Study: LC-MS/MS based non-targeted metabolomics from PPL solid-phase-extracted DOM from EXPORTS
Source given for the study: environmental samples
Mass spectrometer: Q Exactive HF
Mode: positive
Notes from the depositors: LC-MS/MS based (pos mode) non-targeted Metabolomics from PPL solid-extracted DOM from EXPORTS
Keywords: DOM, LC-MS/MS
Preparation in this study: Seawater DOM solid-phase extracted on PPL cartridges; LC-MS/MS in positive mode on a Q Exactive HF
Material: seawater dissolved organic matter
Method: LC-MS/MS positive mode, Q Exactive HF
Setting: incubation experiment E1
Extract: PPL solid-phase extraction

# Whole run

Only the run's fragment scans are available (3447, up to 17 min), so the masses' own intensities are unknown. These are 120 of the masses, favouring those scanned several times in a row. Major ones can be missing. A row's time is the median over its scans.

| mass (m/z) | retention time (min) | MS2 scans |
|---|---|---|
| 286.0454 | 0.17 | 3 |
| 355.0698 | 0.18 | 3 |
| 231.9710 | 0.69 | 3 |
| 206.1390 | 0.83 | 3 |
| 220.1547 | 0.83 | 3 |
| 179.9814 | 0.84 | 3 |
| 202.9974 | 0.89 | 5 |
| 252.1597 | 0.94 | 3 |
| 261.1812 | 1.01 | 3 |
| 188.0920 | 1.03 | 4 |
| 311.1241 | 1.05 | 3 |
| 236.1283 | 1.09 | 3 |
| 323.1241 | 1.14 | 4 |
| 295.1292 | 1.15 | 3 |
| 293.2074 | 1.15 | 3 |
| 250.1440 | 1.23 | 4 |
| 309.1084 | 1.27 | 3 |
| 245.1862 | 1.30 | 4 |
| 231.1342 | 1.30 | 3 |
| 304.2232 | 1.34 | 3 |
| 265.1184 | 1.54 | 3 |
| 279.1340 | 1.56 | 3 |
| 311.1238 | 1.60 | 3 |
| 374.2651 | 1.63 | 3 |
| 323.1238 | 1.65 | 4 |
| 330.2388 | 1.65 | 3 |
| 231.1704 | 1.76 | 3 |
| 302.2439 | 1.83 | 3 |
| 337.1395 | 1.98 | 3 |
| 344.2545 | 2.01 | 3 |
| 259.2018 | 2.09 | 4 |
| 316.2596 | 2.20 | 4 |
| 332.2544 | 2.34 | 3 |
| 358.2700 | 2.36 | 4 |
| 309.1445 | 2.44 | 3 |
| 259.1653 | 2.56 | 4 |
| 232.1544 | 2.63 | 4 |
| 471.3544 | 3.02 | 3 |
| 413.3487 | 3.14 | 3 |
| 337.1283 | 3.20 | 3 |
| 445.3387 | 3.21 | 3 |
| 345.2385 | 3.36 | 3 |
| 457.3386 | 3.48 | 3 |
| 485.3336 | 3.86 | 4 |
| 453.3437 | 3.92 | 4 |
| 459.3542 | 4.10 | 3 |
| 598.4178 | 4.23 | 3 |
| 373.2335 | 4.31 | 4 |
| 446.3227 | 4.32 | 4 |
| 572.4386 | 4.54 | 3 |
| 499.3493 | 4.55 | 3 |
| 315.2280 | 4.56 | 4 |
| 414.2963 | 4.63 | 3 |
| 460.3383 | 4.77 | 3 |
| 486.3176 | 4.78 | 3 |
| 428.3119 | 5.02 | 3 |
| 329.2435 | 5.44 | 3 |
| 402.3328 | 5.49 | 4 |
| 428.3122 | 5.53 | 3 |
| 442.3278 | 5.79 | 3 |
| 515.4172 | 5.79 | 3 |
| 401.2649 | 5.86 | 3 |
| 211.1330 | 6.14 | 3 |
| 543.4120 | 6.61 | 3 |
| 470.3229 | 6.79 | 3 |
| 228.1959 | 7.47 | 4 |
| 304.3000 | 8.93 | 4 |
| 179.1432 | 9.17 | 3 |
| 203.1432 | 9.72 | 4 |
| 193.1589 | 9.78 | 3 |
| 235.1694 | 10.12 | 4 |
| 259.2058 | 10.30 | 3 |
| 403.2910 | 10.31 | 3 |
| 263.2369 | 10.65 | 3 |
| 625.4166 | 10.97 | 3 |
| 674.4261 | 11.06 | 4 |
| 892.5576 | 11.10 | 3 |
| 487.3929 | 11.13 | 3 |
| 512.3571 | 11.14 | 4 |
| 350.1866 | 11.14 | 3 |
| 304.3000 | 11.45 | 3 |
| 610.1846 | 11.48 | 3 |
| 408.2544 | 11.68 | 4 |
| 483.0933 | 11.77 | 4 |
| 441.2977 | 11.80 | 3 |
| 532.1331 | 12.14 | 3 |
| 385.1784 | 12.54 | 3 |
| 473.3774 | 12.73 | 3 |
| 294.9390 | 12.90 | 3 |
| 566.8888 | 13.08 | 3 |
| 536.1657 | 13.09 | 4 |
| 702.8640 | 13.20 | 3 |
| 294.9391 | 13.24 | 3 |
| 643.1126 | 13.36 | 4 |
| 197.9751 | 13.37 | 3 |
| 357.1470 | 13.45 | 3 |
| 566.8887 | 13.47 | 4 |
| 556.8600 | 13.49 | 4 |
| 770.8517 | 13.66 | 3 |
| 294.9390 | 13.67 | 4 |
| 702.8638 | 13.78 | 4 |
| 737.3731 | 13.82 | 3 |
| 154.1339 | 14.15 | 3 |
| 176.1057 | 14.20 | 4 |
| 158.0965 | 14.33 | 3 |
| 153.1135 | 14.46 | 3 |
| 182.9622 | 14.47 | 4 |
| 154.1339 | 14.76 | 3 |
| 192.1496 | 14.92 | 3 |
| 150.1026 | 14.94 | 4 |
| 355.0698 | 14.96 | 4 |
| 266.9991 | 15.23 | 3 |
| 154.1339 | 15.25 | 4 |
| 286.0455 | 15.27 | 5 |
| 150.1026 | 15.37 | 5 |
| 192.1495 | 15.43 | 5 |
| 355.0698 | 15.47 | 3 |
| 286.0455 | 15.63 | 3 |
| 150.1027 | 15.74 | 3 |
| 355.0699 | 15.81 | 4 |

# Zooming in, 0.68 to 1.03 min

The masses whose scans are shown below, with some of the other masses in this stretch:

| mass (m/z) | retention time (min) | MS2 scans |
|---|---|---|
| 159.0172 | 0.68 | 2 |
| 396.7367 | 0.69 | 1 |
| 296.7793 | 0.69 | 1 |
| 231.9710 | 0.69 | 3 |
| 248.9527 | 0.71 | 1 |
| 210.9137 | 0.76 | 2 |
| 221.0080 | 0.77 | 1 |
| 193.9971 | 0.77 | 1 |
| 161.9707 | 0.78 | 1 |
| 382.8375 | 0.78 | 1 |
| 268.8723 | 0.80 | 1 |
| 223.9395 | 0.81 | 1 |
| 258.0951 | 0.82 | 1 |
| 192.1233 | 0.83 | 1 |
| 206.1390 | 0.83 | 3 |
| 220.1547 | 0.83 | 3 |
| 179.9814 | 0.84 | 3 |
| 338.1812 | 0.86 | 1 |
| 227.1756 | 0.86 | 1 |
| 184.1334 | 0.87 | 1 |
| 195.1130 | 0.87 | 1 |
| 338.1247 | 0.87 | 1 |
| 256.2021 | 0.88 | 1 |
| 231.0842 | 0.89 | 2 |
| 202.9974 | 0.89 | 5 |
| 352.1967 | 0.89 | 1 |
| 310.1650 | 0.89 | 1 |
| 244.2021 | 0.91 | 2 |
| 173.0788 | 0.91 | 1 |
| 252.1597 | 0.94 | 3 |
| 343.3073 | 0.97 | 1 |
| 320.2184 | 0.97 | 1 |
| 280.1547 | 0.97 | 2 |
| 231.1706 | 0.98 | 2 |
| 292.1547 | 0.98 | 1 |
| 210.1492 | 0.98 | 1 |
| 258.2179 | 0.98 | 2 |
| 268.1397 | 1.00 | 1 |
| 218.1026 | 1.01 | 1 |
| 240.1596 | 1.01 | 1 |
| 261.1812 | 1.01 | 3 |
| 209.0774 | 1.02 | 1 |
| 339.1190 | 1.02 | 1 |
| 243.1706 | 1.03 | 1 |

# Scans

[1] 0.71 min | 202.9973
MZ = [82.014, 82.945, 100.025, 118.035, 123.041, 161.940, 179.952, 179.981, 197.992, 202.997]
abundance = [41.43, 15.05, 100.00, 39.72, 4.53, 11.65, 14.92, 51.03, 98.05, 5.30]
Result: Probably not a sample metabolite as such: magnesium adduct ion, MgC4H7N2O4S+. Estimated probability 0.50.

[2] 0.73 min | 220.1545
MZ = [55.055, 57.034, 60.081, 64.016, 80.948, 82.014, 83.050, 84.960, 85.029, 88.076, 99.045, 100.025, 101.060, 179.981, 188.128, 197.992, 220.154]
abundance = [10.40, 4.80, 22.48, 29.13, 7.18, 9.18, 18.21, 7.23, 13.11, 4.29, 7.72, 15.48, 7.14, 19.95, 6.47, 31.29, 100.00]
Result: Ion formula C10H22NO4+; adduct and structure open. Estimated probability 0.94.
Peak assignments: 55.055 C4H7+ | 57.034 C3H5O+ | 60.081 C3H10N+ | 83.050 C5H7O+ | 85.029 C4H5O2+ | 88.076 C4H10NO+ | 99.045 C5H7O2+ | 101.060 C5H9O2+ | 188.128 C9H18NO3+ loss of CH4O | 220.154 precursor
Candidates for C10H22NO4 [M]+, with the chance of each: COC1OC(C)C(O)C([N+](C)(C)C)C1O 28% | COC1OC(C)C(O)C(O)C1[N+](C)(C)C (in silico) 4% | none of these 68%

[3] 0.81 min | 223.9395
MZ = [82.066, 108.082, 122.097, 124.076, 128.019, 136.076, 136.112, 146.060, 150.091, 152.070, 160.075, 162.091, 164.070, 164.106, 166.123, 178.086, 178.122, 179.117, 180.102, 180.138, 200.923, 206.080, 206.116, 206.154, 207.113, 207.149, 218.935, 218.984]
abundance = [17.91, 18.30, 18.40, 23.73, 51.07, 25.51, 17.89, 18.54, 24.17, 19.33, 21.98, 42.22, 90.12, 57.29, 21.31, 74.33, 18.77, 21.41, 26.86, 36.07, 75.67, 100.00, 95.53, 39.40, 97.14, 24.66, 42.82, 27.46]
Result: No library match. No confident formula.

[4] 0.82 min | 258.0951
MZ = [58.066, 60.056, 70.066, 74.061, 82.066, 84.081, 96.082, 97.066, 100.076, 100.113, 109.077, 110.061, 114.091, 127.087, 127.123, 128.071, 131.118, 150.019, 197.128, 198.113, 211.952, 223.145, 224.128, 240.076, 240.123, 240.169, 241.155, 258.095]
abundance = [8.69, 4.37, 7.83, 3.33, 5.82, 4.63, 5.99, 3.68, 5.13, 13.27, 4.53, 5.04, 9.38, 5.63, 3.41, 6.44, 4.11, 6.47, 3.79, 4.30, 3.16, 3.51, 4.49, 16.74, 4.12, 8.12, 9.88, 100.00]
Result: Likely formula C9H17NO6 ([M+Na]+, ion C9H17NNaO6+). This ion alone may not settle the call. Estimated probability 0.87.
Peak assignments: 58.066 C3H8N+ | 70.066 C4H8N+ | 74.061 C3H8NO+ | 82.066 C5H8N+ | 84.081 C5H10N+ | 96.082 C6H10N+ | 97.066 C6H9O+ | 100.076 C5H10NO+ | 100.113 C6H14N+ | 110.061 C6H8NO+ | 114.091 C6H12NO+ | 128.071 C6H10NO2+ | 258.095 precursor

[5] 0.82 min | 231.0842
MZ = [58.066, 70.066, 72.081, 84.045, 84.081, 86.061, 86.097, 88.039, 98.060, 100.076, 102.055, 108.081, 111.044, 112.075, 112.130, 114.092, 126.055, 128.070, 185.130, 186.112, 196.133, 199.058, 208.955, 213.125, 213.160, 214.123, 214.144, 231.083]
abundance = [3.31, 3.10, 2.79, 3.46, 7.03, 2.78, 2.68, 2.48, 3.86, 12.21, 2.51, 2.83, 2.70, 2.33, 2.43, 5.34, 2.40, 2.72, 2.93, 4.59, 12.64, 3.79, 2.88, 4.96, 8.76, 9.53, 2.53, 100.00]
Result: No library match. No confident formula. Precursor loses CH4O to 199.058. Low-mass fragments fit 126.055 C6H8NO2+, 111.044 C6H7O2+, 108.081 C7H10N+, 100.076 C5H10NO+, 98.060 C5H8NO+, 88.039 C3H6NO2+, 86.061 C4H8NO+, 84.081 C5H10N+, 84.045 C4H6NO+, 72.081 C4H10N+, 70.066 C4H8N+, 58.066 C3H8N+. Possible markers: 84.081 (lysine or pipecolate immonium), 84.045 (glutamate or glutamine fragment), 70.066 (proline immonium).

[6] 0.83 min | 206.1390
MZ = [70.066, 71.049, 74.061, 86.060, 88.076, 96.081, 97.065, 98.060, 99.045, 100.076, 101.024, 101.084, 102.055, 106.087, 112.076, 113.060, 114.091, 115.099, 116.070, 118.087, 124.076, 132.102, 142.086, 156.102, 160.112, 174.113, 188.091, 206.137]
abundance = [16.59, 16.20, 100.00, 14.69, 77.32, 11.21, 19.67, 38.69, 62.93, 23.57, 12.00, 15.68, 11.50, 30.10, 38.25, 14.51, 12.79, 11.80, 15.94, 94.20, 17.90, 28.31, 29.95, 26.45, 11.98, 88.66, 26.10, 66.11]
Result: Ion formula C9H20NO4+; adduct and structure open. Estimated probability 1.00.
Peak assignments: 70.066 C4H8N+ | 71.049 C4H7O+ | 74.061 C3H8NO+ | 86.060 C4H8NO+ | 88.076 C4H10NO+ | 96.081 C6H10N+ | 97.065 C6H9O+ | 98.060 C5H8NO+ | 99.045 C5H7O2+ | 100.076 C5H10NO+ | 101.024 C4H5O3+ | 102.055 C4H8NO2+ | 106.087 C4H12NO2+ | 112.076 C6H10NO+ | 113.060 C6H9O2+ | 114.091 C6H12NO+ loss of C3H8O3 | 116.070 C5H10NO2+ loss of C4H10O2 | 118.087 C5H12NO2+ loss of C4H8O2 | 124.076 C7H10NO+ | 132.102 C6H14NO2+ loss of C3H6O2 | 142.086 C7H12NO2+ | 156.102 C8H14NO2+ | 174.113 C8H16NO3+ loss of CH4O

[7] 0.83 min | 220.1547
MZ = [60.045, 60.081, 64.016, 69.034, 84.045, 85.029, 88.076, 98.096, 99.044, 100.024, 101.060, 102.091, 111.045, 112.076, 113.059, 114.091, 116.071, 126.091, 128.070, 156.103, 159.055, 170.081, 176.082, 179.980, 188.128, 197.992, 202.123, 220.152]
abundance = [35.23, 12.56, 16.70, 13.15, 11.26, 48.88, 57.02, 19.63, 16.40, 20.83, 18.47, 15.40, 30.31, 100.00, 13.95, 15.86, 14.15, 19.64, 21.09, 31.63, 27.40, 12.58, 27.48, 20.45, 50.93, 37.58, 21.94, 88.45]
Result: Likely formula C10H21NO4 ([M+H]+, ion C10H22NO4+). Estimated probability 0.77.
Peak assignments: 60.045 C2H6NO+ | 60.081 C3H10N+ | 69.034 C4H5O+ | 84.045 C4H6NO+ | 85.029 C4H5O2+ | 88.076 C4H10NO+ | 98.096 C6H12N+ | 99.044 C5H7O2+ | 101.060 C5H9O2+ | 102.091 C5H12NO+ | 111.045 C6H7O2+ | 112.076 C6H10NO+ | 113.059 C6H9O2+ | 114.091 C6H12NO+ | 116.071 C5H10NO2+ | 126.091 C7H12NO+ | 156.103 C8H14NO2+ | 188.128 C9H18NO3+ loss of CH4O

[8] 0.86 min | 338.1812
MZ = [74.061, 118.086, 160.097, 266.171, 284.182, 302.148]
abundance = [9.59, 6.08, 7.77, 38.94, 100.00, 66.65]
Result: Tentative composition C14H28NO8+.

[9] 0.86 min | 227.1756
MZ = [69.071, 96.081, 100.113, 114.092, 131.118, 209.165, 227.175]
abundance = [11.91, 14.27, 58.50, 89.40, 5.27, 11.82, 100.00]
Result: Ion formula C12H23N2O2+; adduct and structure open. Estimated probability 0.99.
Peak assignments: 69.071 C5H9+ | 96.081 C6H10N+ | 100.113 C6H14N+ | 114.092 C6H12NO+ | 131.118 C6H15N2O+ loss of C6H8O | 209.165 C12H21N2O+ loss of H2O | 227.175 precursor

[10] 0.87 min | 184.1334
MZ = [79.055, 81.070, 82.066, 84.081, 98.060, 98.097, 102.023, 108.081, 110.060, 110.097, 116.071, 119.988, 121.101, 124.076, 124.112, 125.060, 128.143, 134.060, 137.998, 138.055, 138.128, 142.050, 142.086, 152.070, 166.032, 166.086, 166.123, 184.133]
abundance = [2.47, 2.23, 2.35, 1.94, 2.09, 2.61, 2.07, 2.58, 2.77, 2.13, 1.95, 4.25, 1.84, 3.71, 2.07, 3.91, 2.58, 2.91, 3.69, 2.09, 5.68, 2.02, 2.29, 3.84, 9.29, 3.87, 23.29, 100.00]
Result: Ion formula C10H18NO2+; adduct and structure open. Estimated probability 1.00.
Peak assignments: 79.055 C6H7+ | 81.070 C6H9+ | 82.066 C5H8N+ | 84.081 C5H10N+ | 98.060 C5H8NO+ loss of C5H10O | 98.097 C6H12N+ loss of C4H6O2 | 108.081 C7H10N+ loss of C3H8O2 | 110.060 C6H8NO+ loss of C4H10O | 110.097 C7H12N+ loss of C3H6O2 | 116.071 C5H10NO2+ loss of C5H8 | 121.101 C9H13+ loss of CH5NO2 | 124.076 C7H10NO+ loss of C3H8O | 124.112 C8H14N+ loss of C2H4O2 | 125.060 C7H9O2+ loss of C3H9N | 138.128 C9H16N+ loss of CH2O2 | 142.086 C7H12NO2+ loss of C3H6 | 166.123 C10H16NO+ loss of H2O | 184.133 precursor

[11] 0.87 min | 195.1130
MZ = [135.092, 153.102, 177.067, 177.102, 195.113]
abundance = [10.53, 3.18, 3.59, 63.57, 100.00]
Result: Ion formula C10H15N2O2+; adduct and structure open. Estimated probability 1.00.
Peak assignments: 135.092 C8H11N2+ loss of C2H4O2 | 153.102 C8H13N2O+ loss of C2H2O | 177.102 C10H13N2O+ loss of H2O | 195.113 precursor
Candidates for C10H14N2O2 [M+H]+, with the chance of each: Laccarin, CC(O)=C1C(O)=NC2C1=NCCC2C 11% | none of these 89%

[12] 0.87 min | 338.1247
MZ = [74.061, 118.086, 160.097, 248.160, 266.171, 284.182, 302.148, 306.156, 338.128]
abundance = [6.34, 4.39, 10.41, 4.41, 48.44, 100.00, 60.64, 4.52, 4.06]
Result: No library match. No confident formula. Precursor loses HCl to 302.148. Low-mass fragments fit 160.097 C7H14NO3+, 74.061 C3H8NO+.

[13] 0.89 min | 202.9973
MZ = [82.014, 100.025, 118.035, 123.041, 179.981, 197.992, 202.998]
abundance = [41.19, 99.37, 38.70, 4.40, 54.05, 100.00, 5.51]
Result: Probably not a sample metabolite as such: magnesium adduct ion, MgC4H7N2O4S+. Estimated probability 0.50.

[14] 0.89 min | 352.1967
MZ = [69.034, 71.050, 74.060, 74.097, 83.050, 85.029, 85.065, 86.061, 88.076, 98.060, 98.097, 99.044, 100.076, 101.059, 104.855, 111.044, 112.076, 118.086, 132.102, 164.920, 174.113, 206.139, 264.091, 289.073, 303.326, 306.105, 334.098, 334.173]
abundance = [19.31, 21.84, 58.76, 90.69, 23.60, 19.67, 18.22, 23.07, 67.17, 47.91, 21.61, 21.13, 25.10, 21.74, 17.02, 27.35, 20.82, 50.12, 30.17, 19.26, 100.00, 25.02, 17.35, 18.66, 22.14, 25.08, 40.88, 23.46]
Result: Likely formula C15H29NO8 ([M+H]+, ion C15H30NO8+). Estimated probability 0.91. Likely class: Organooxygen compounds. This scan alone may not settle the call.
Peak assignments: 69.034 C4H5O+ | 71.050 C4H7O+ | 74.060 C3H8NO+ | 74.097 C4H12N+ | 83.050 C5H7O+ | 85.029 C4H5O2+ | 85.065 C5H9O+ | 86.061 C4H8NO+ | 88.076 C4H10NO+ | 98.060 C5H8NO+ | 98.097 C6H12N+ | 99.044 C5H7O2+ | 100.076 C5H10NO+ | 101.059 C5H9O2+ | 111.044 C6H7O2+ | 112.076 C6H10NO+ | 118.086 C5H12NO2+ | 132.102 C6H14NO2+ | 174.113 C8H16NO3+ | 206.139 C9H20NO4+

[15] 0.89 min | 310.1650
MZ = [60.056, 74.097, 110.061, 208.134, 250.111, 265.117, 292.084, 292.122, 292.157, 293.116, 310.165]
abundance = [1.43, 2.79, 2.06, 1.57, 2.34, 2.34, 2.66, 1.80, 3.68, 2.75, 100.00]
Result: Tentative composition C16H24NO5+. This scan alone may not settle the call.

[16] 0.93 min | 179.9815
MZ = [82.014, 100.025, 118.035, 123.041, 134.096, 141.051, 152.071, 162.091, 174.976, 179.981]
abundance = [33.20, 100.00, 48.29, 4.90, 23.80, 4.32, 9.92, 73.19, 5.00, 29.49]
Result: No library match. No confident formula. Precursor loses SO3 to 100.025.

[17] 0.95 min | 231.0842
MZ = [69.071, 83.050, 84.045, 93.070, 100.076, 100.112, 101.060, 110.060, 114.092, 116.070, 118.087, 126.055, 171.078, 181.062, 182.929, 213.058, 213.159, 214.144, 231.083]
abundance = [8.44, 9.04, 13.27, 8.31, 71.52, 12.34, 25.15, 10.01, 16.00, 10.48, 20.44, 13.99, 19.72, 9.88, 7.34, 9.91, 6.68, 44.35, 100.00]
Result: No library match. No confident formula. Low-mass fragments fit 126.055 C6H8NO2+, 110.060 C6H8NO+, 101.060 C5H9O2+, 100.076 C5H10NO+, 93.070 C7H9+, 84.045 C4H6NO+. Possible markers: 84.045 (glutamate or glutamine fragment).

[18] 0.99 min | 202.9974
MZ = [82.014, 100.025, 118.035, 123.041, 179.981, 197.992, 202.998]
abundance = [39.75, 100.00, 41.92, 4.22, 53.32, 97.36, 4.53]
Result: Probably not a sample metabolite as such: magnesium adduct ion, MgC4H7N2O4S+. Estimated probability 0.50.

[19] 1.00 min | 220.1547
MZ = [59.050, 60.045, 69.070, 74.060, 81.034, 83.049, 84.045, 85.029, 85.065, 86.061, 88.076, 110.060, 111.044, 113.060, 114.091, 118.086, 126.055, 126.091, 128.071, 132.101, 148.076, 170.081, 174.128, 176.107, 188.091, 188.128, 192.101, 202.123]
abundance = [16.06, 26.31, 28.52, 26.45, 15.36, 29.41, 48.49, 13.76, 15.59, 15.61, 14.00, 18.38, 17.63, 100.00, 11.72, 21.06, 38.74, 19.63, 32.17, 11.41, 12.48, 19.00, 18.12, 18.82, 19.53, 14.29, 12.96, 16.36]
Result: Tentative composition C10H22NO4+. This scan alone may not settle the call. Estimated probability 0.77.
Peak assignments: 59.050 C3H7O+ | 60.045 C2H6NO+ | 69.070 C5H9+ | 74.060 C3H8NO+ | 81.034 C5H5O+ | 83.049 C5H7O+ | 84.045 C4H6NO+ | 85.029 C4H5O2+ | 85.065 C5H9O+ | 86.061 C4H8NO+ | 88.076 C4H10NO+ | 110.060 C6H8NO+ | 111.044 C6H7O2+ | 113.060 C6H9O2+ | 114.091 C6H12NO+ | 118.086 C5H12NO2+ | 126.091 C7H12NO+

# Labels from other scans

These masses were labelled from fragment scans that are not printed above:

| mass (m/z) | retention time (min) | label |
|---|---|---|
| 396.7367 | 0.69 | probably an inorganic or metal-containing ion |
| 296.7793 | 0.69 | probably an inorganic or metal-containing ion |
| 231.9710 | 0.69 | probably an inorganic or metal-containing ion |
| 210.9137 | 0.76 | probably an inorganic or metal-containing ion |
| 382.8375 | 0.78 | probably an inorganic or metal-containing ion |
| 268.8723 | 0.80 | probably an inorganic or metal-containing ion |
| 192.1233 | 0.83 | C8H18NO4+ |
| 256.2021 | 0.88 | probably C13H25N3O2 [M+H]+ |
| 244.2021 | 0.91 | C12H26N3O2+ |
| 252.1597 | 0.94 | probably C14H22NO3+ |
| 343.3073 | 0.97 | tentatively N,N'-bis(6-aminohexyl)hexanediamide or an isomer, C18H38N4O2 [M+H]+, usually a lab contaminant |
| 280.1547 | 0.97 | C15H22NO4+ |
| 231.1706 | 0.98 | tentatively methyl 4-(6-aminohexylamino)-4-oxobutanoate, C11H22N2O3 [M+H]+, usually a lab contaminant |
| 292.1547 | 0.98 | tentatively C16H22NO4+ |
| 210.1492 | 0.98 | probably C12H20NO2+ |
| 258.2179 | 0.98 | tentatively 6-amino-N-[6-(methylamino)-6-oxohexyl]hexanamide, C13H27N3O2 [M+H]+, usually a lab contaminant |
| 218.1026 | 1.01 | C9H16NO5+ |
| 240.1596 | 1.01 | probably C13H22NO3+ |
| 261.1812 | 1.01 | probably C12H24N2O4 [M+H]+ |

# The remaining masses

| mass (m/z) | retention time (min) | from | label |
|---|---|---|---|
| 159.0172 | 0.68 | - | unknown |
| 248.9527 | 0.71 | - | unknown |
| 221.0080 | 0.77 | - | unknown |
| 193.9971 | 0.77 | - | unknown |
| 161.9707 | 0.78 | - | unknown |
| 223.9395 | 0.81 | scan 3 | unknown |
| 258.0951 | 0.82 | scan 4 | probably C9H17NO6 [M+Na]+ |
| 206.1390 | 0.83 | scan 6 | C9H20NO4+ |
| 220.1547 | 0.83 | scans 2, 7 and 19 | probably C10H21NO4 [M+H]+ |
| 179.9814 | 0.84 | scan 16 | unknown |
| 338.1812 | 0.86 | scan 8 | tentatively C14H28NO8+ |
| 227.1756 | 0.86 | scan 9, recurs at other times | C12H23N2O2+ (perhaps background, or a peak's tail) |
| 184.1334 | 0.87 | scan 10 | C10H18NO2+ |
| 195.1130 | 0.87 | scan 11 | C10H15N2O2+ |
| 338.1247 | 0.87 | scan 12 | unknown |
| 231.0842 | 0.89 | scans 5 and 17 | unknown |
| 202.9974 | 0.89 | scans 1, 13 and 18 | probably a magnesium adduct ion |
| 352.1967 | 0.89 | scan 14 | probably C15H29NO8 [M+H]+ |
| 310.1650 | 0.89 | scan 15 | tentatively C16H24NO5+ |
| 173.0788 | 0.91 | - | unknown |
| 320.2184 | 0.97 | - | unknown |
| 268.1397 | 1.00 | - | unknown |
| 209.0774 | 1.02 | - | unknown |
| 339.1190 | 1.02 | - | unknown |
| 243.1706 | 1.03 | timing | probably [M+H-H2O]+ of the molecule that gives 261.1812 (C12H24N2O4) |

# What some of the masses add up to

- At 1.01 min, 2 masses probably come from one molecule, C12H24N2O4: 261.1812 [M+H]+ and 243.1706 [M+H-H2O]+.